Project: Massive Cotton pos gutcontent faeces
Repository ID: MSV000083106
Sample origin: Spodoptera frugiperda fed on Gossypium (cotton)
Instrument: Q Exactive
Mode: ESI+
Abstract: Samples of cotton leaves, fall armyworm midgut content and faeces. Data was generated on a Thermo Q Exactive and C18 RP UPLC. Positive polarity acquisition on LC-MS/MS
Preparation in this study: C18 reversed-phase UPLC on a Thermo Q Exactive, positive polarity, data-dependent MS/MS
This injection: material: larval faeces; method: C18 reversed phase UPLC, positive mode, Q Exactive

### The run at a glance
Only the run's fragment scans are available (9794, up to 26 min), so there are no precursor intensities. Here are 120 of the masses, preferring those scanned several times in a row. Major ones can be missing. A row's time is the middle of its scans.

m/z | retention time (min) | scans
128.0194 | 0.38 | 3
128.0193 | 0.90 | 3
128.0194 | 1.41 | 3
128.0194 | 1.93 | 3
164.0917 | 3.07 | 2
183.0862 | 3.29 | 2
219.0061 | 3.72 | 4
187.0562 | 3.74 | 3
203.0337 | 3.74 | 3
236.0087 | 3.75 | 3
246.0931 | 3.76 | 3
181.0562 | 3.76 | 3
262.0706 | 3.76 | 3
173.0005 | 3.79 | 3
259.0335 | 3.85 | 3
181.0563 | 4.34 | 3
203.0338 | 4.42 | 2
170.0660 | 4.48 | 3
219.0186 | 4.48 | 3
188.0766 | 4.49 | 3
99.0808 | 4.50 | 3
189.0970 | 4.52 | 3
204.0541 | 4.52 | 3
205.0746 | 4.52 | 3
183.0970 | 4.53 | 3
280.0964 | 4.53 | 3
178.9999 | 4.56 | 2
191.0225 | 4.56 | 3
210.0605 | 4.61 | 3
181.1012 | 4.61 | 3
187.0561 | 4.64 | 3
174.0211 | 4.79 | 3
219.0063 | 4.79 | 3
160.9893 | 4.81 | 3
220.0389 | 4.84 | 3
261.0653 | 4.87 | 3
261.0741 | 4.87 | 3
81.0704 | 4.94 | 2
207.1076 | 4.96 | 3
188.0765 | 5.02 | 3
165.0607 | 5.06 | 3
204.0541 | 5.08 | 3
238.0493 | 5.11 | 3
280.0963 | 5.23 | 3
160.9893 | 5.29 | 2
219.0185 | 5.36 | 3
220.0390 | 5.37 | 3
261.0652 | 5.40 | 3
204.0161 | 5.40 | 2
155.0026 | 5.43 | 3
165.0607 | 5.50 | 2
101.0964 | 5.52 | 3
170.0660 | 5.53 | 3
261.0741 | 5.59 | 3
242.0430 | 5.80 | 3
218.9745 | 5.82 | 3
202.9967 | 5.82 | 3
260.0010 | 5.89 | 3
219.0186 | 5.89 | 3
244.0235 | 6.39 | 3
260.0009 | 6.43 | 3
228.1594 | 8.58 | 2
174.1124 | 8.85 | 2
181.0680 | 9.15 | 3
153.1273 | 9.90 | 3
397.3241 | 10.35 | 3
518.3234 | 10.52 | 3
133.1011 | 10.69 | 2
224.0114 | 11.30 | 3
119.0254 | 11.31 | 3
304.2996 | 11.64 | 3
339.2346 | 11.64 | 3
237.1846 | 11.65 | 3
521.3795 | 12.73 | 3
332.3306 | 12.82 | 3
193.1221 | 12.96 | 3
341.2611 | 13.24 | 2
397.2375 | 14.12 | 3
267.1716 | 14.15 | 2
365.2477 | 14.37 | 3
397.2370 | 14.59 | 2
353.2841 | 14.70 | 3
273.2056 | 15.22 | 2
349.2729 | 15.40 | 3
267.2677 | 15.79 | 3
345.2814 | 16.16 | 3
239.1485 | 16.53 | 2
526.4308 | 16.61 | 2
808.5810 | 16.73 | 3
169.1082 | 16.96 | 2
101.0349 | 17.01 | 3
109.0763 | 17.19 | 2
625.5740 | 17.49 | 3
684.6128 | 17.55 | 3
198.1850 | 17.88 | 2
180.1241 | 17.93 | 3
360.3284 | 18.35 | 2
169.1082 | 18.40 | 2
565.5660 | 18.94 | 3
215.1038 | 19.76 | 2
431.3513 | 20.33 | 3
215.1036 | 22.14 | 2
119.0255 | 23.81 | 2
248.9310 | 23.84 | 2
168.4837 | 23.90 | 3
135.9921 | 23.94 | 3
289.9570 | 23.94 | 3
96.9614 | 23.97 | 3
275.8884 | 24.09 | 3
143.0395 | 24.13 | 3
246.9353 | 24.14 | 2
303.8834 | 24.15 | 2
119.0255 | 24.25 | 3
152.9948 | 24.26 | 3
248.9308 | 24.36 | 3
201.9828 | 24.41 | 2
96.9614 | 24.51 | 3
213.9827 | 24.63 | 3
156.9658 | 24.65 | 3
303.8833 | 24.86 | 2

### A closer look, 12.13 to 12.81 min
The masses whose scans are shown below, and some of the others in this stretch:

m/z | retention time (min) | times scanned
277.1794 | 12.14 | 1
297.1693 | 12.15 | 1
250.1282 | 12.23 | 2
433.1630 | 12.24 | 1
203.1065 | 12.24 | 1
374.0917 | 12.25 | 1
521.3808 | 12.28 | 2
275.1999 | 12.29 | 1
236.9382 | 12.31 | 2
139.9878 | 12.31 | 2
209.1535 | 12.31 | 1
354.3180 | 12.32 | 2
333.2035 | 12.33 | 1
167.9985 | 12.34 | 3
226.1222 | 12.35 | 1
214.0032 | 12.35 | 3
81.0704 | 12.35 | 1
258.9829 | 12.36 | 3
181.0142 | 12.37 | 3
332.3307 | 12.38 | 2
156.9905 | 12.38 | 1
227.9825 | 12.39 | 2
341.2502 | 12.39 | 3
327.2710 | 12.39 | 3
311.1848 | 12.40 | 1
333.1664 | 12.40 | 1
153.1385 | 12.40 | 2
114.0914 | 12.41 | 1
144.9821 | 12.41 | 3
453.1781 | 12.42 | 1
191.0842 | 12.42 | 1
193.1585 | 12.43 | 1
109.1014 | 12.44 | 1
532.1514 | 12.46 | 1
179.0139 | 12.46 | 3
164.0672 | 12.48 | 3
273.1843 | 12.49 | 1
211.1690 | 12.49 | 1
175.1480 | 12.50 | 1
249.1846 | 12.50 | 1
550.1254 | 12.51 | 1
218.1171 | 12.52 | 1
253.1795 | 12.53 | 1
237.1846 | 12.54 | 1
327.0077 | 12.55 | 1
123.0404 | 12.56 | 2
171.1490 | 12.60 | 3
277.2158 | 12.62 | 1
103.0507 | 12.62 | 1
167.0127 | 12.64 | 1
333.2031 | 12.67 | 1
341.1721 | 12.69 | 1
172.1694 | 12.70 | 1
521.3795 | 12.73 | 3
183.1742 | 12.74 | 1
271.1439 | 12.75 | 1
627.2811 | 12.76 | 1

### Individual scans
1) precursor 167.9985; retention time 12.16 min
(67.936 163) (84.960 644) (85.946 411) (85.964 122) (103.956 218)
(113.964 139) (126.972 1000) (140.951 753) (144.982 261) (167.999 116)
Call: Likely inorganic or metal-containing ion.

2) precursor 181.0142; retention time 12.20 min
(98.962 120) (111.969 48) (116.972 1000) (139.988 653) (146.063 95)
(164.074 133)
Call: Likely inorganic or metal-containing ion.

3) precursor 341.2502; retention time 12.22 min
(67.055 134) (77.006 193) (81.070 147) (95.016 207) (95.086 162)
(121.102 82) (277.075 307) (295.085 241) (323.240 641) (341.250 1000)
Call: Precursor loses H2O to 323.240. Small ions: 121.102 C9H13+, 95.086 C7H11+, 81.070 C6H9+, 67.055 C5H7+.

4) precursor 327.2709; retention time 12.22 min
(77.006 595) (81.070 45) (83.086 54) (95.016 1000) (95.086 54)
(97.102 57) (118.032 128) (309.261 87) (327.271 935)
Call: Small ions: 97.102 C7H13+, 95.086 C7H11+, 83.086 C6H11+.

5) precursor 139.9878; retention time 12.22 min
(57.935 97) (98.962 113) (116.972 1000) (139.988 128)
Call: Likely inorganic or metal-containing ion.

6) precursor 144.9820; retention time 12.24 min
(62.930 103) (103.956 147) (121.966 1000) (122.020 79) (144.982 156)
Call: Likely inorganic or metal-containing ion.

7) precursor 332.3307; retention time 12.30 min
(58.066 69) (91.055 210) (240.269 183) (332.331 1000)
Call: Benzyl-dimethyl-tetradecylammonium, CCCCCCCCCCCCCC[N+](C)(C)Cc1ccccc1 or a close isomer (C23H42N, [M]+). Class: Benzene and substituted derivatives.
Assigned peaks: 58.066 C3H8N+ | 91.055 C7H7+ | 240.269 C16H34N+ loss of C7H8 | 332.331 precursor

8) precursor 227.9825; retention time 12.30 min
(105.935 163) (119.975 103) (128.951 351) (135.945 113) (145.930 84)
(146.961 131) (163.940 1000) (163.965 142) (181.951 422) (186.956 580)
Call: Likely inorganic or metal-containing ion.

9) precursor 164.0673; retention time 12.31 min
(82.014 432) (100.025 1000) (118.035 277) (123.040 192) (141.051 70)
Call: Probably not a sample metabolite as such: magnesium adduct ion, MgC6H10N3O+.

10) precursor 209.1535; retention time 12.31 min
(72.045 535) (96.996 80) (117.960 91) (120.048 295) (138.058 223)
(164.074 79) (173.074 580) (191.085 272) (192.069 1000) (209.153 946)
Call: Ion formula probably C13H21O2+. The call may need more than this one scan. Much of the strong signal is not assigned to this ion.

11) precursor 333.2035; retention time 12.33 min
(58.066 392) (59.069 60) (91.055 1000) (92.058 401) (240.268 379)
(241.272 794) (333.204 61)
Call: Likely formula C18H30O4 ([M+Na]+, ion C18H30NaO4+).

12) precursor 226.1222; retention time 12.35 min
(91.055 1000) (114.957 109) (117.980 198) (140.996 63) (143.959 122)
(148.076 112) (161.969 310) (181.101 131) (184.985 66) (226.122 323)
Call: Likely formula C15H15NO ([M+H]+, ion C15H16NO+). Class: Benzene and substituted derivatives.
Ranked candidates for C15H15NO [M+H]+: N-Benzyl-2-phenylacetamide, O=C(Cc1ccccc1)NCc1ccccc1: 0.24 | N,N-dibenzylformamide, O=CN(Cc1ccccc1)Cc1ccccc1: 0.06 | not listed: 0.70
Assigned peaks: 91.055 C7H7+ | 148.076 C9H10NO+ loss of C6H6 | 181.101 C14H13+ loss of CH3NO | 226.122 precursor

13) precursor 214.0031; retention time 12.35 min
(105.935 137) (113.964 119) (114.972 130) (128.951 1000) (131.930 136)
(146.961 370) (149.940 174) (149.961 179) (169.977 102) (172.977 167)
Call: Likely inorganic or metal-containing ion.

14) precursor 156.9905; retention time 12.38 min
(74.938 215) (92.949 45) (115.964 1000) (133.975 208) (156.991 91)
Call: Likely inorganic or metal-containing ion.

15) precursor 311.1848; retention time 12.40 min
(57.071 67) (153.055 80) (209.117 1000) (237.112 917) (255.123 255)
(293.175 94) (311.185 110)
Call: Likely formula C17H26O5 ([M+H]+, ion C17H27O5+).
Assigned peaks: 57.071 C4H9+ | 153.055 C8H9O3+ | 209.117 C12H17O3+ | 237.112 C13H17O4+ loss of C4H10O | 255.123 C13H19O5+ loss of C4H8 | 293.175 C17H25O4+ loss of H2O | 311.185 precursor

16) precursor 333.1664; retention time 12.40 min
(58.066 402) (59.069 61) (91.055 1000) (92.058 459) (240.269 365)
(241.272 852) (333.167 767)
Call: Elutes with scan 15, and the two masses fit one molecule, C17H26O5, as [M+H]+ there and [M+Na]+ here. So this ion is probably C17H26NaO5+.

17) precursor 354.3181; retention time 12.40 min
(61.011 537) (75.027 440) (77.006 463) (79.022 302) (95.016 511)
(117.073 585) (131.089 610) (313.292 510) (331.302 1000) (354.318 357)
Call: Unassigned.

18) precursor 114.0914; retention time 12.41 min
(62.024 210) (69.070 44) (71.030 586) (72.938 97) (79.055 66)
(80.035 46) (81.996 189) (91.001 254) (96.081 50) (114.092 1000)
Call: Ion formula probably C6H12NO+. The call may need more than this one scan. Much of the strong signal is not assigned to this ion.

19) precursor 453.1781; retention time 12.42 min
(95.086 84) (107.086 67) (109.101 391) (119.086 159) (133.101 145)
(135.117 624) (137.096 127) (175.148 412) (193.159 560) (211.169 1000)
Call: Likely formula C19H32O10S ([M+H]+, ion C19H33O10S+).
Ranked candidates for C19H32O10S [M+H]+: CC1=CC(=O)CC(C)(C)C1CCC(C)OC1OC(COS(=O)(=O)O)C(O)C(O)C1O: 0.11 | CC1=CC(=O)CC(C)(C)C1CCC(C)OC1OC(CO)C(O)C(OS(=O)(=O)O)C1O (in silico): 0.07 | not listed: 0.82
Assigned peaks: 95.086 C7H11+ | 107.086 C8H11+ | 109.101 C8H13+ | 119.086 C9H11+ | 133.101 C10H13+ | 135.117 C10H15+ | 137.096 C9H13O+ | 175.148 C13H19+ | 193.159 C13H21O+ | 211.169 C13H23O2+

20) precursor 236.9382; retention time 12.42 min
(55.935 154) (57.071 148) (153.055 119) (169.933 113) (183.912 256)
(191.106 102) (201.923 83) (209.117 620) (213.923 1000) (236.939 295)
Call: Likely inorganic or metal-containing ion.

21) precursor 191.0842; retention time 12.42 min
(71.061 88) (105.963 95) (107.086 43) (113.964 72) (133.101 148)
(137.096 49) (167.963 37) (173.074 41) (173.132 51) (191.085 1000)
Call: Precursor loses H2O to 173.074. Small ions: 71.061 C3H7N2+.

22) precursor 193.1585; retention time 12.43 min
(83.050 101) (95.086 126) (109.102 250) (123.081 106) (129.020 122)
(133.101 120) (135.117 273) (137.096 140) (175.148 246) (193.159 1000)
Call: The ion is C13H21O+.
Assigned peaks: 83.050 C5H7O+ | 95.086 C7H11+ loss of C6H10O | 109.102 C8H13+ loss of C5H8O | 123.081 C8H11O+ loss of C5H10 | 133.101 C10H13+ loss of C3H8O | 135.117 C10H15+ loss of C3H6O | 137.096 C9H13O+ loss of C4H8 | 175.148 C13H19+ loss of H2O | 193.159 precursor

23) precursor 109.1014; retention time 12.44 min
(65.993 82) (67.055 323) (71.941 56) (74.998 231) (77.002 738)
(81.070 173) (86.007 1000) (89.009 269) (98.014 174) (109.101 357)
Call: The ion is C8H13+. Possibly formed in the source. Much of the strong signal is not assigned to this ion.

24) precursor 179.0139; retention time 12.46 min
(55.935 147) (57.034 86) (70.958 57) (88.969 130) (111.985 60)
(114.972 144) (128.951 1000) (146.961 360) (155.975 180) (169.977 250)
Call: Likely inorganic or metal-containing ion.

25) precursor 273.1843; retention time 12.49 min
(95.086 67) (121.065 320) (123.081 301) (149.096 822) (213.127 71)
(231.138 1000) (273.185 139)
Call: The ion is C18H25O2+.
Assigned peaks: 95.086 C7H11+ | 121.065 C8H9O+ | 123.081 C8H11O+ | 149.096 C10H13O+ | 213.127 C15H17O+ loss of C3H8O | 231.138 C15H19O2+ loss of C3H6 | 273.185 precursor

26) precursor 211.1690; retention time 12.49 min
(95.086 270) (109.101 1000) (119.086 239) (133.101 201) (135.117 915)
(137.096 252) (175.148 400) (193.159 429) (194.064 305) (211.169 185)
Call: The ion is C13H23O2+.
Assigned peaks: 95.086 C7H11+ | 109.101 C8H13+ | 133.101 C10H13+ | 135.117 C10H15+ loss of C3H8O2 | 137.096 C9H13O+ loss of C4H10O | 175.148 C13H19+ loss of 2 H2O | 193.159 C13H21O+ loss of H2O | 211.169 precursor

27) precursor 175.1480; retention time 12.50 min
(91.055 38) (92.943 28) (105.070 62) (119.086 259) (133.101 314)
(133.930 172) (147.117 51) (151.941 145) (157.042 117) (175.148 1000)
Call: The ion is C13H19+.
Assigned peaks: 91.055 C7H7+ loss of C6H12 | 105.070 C8H9+ loss of C5H10 | 119.086 C9H11+ loss of C4H8 | 133.101 C10H13+ loss of C3H6 | 147.117 C11H15+ loss of C2H4 | 175.148 precursor

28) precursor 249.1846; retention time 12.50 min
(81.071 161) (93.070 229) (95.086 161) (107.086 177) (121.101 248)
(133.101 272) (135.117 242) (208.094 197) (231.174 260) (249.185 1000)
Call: The ion is C16H25O2+.
Assigned peaks: 81.071 C6H9+ | 93.070 C7H9+ | 95.086 C7H11+ | 107.086 C8H11+ | 121.101 C9H13+ | 133.101 C10H13+ | 135.117 C10H15+ | 249.185 precursor

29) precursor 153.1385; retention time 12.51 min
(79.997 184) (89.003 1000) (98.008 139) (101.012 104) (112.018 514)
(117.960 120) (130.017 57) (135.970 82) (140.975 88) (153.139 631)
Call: The ion is C9H17N2+. This ion alone may not settle the call. Much of the strong signal is not assigned to this ion.

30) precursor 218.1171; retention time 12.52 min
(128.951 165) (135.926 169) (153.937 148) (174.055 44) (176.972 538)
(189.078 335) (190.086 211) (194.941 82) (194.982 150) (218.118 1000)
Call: Ion formula probably C13H16NO2+.

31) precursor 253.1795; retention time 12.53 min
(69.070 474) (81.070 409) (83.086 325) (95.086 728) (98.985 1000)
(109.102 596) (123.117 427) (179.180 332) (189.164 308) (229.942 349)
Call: The ion is C15H25O3+.
Assigned peaks: 69.070 C5H9+ | 81.070 C6H9+ | 83.086 C6H11+ | 95.086 C7H11+ | 109.102 C8H13+ | 123.117 C9H15+ | 179.180 C13H23+ loss of C2H2O3 | 189.164 C14H21+ loss of CH2O2 + H2O

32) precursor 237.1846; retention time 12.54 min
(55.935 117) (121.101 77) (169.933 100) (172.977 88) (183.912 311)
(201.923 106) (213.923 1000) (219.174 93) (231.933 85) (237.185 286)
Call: Likely formula C15H24O2 ([M+H]+, ion C15H25O2+). Much of the strong signal is not assigned to this ion.

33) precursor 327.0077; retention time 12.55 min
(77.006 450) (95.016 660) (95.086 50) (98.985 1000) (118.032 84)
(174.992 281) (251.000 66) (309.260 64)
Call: The ion is C9H19Cl3O4P+.

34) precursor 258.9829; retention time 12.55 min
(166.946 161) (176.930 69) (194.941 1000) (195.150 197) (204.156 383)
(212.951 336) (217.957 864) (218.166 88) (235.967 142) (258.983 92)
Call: Likely inorganic or metal-containing ion.

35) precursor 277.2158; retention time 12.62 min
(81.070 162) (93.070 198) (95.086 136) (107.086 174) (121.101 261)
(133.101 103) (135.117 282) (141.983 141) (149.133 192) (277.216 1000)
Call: The ion is C18H29O2+. Class: Fatty Acyls.
Assigned peaks: 81.070 C6H9+ | 93.070 C7H9+ | 95.086 C7H11+ | 107.086 C8H11+ | 121.101 C9H13+ | 133.101 C10H13+ | 135.117 C10H15+ | 149.133 C11H17+ | 277.216 precursor

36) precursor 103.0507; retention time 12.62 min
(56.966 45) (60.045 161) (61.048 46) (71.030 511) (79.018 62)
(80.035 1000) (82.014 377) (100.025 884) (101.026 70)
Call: Precursor loses HNCO to 60.045. Small ions: 60.045 C2H6NO+.

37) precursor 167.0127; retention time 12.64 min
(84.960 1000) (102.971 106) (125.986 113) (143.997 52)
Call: Likely inorganic or metal-containing ion.

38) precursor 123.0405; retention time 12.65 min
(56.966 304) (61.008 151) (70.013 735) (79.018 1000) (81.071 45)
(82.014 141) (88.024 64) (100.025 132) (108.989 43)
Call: Probably not a sample metabolite as such: magnesium adduct ion, MgC4H7N2O+.

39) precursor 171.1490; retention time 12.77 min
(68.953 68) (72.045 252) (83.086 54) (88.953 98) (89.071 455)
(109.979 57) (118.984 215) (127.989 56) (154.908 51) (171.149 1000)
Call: [M+H]+ of C9H18N2O, probably 3-Cyclohexyl-1,1-dimethylurea, CN(C)C(=O)NC1CCCCC1.
Ranked candidates for C9H18N2O [M+H]+: 3-Cyclohexyl-1,1-dimethylurea, CN(C)C(=O)NC1CCCCC1: 0.72 | not listed: 0.28
Assigned peaks: 72.045 C3H6NO+ loss of C6H13N | 83.086 C6H11+ (piece *C1CCCCC1) | 89.071 C3H9N2O+ loss of C6H10 | 171.149 precursor

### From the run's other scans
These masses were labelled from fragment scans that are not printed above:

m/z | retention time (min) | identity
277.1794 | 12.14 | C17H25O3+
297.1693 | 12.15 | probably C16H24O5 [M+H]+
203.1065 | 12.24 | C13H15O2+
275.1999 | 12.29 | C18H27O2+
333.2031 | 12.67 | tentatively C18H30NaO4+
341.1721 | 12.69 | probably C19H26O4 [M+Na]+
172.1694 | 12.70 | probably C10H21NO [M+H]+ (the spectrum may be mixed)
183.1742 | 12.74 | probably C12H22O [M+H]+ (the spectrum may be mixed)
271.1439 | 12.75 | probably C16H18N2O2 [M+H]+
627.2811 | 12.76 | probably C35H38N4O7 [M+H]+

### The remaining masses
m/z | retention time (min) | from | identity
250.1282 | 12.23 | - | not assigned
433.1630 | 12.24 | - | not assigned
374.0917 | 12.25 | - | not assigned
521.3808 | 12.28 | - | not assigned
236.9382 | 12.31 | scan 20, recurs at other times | probably an inorganic or metal-containing ion (perhaps background, or a peak's tail)
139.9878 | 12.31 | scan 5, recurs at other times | probably an inorganic or metal-containing ion (perhaps background, or a peak's tail)
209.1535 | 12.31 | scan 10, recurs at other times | tentatively C13H21O2+ (the spectrum may be mixed) (perhaps background, or a peak's tail)
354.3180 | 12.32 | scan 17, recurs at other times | not assigned (perhaps background, or a peak's tail)
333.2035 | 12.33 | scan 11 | probably C18H30O4 [M+Na]+
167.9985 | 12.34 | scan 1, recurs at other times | probably an inorganic or metal-containing ion (perhaps background, or a peak's tail)
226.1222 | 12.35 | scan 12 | probably C15H15NO [M+H]+
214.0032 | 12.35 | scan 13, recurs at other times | probably an inorganic or metal-containing ion (perhaps background, or a peak's tail)
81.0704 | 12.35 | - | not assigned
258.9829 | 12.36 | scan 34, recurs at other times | probably an inorganic or metal-containing ion (perhaps background, or a peak's tail)
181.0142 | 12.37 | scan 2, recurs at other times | probably an inorganic or metal-containing ion (perhaps background, or a peak's tail)
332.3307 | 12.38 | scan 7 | Benzyl-dimethyl-tetradecylammonium or an isomer, C23H42N [M]+, usually a lab contaminant
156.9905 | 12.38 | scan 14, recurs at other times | probably an inorganic or metal-containing ion (perhaps background, or a peak's tail)
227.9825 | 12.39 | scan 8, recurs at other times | probably an inorganic or metal-containing ion (perhaps background, or a peak's tail)
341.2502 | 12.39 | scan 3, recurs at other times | not assigned (perhaps background, or a peak's tail)
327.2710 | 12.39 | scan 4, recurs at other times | not assigned (perhaps background, or a peak's tail)
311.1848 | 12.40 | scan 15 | probably C17H26O5 [M+H]+
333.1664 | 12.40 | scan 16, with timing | probably [M+Na]+ of the molecule that gives 311.1848 (C17H26O5)
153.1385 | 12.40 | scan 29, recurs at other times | probably C9H17N2+ (the spectrum may be mixed) (perhaps background, or a peak's tail)
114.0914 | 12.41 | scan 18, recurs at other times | tentatively C6H12NO+ (the spectrum may be mixed) (perhaps background, or a peak's tail)
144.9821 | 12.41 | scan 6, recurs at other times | probably an inorganic or metal-containing ion (perhaps background, or a peak's tail)
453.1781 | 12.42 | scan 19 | probably C19H32O10S [M+H]+
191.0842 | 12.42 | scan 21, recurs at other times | not assigned (perhaps background, or a peak's tail)
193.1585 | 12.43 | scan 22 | C13H21O+
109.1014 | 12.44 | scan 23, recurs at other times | probably C8H13+ (the spectrum may be mixed) (perhaps background, or a peak's tail)
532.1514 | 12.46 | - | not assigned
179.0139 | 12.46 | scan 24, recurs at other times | probably an inorganic or metal-containing ion (perhaps background, or a peak's tail)
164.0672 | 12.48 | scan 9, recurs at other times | probably a magnesium adduct ion (perhaps background, or a peak's tail)
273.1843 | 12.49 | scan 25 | C18H25O2+
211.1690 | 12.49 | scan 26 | C13H23O2+
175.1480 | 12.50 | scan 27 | C13H19+
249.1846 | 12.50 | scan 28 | C16H25O2+
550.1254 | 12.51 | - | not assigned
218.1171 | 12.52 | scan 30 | tentatively C13H16NO2+
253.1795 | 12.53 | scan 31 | C15H25O3+
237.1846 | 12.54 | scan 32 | probably C15H24O2 [M+H]+ (the spectrum may be mixed)
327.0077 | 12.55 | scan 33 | probably C9H19Cl3O4P+
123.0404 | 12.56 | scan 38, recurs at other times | probably a magnesium adduct ion (perhaps background, or a peak's tail)
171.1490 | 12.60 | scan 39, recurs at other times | likely 3-Cyclohexyl-1,1-dimethylurea, C9H18N2O [M+H]+ (perhaps background, or a peak's tail)
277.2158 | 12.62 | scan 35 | C18H29O2+
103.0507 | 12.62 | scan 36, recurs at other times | not assigned (perhaps background, or a peak's tail)
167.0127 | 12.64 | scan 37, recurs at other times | probably an inorganic or metal-containing ion (perhaps background, or a peak's tail)
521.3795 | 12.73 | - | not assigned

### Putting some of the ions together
- At 12.40 min, 2 masses probably come from one molecule, C17H26O5: 311.1848 [M+H]+ and 333.1664 [M+Na]+.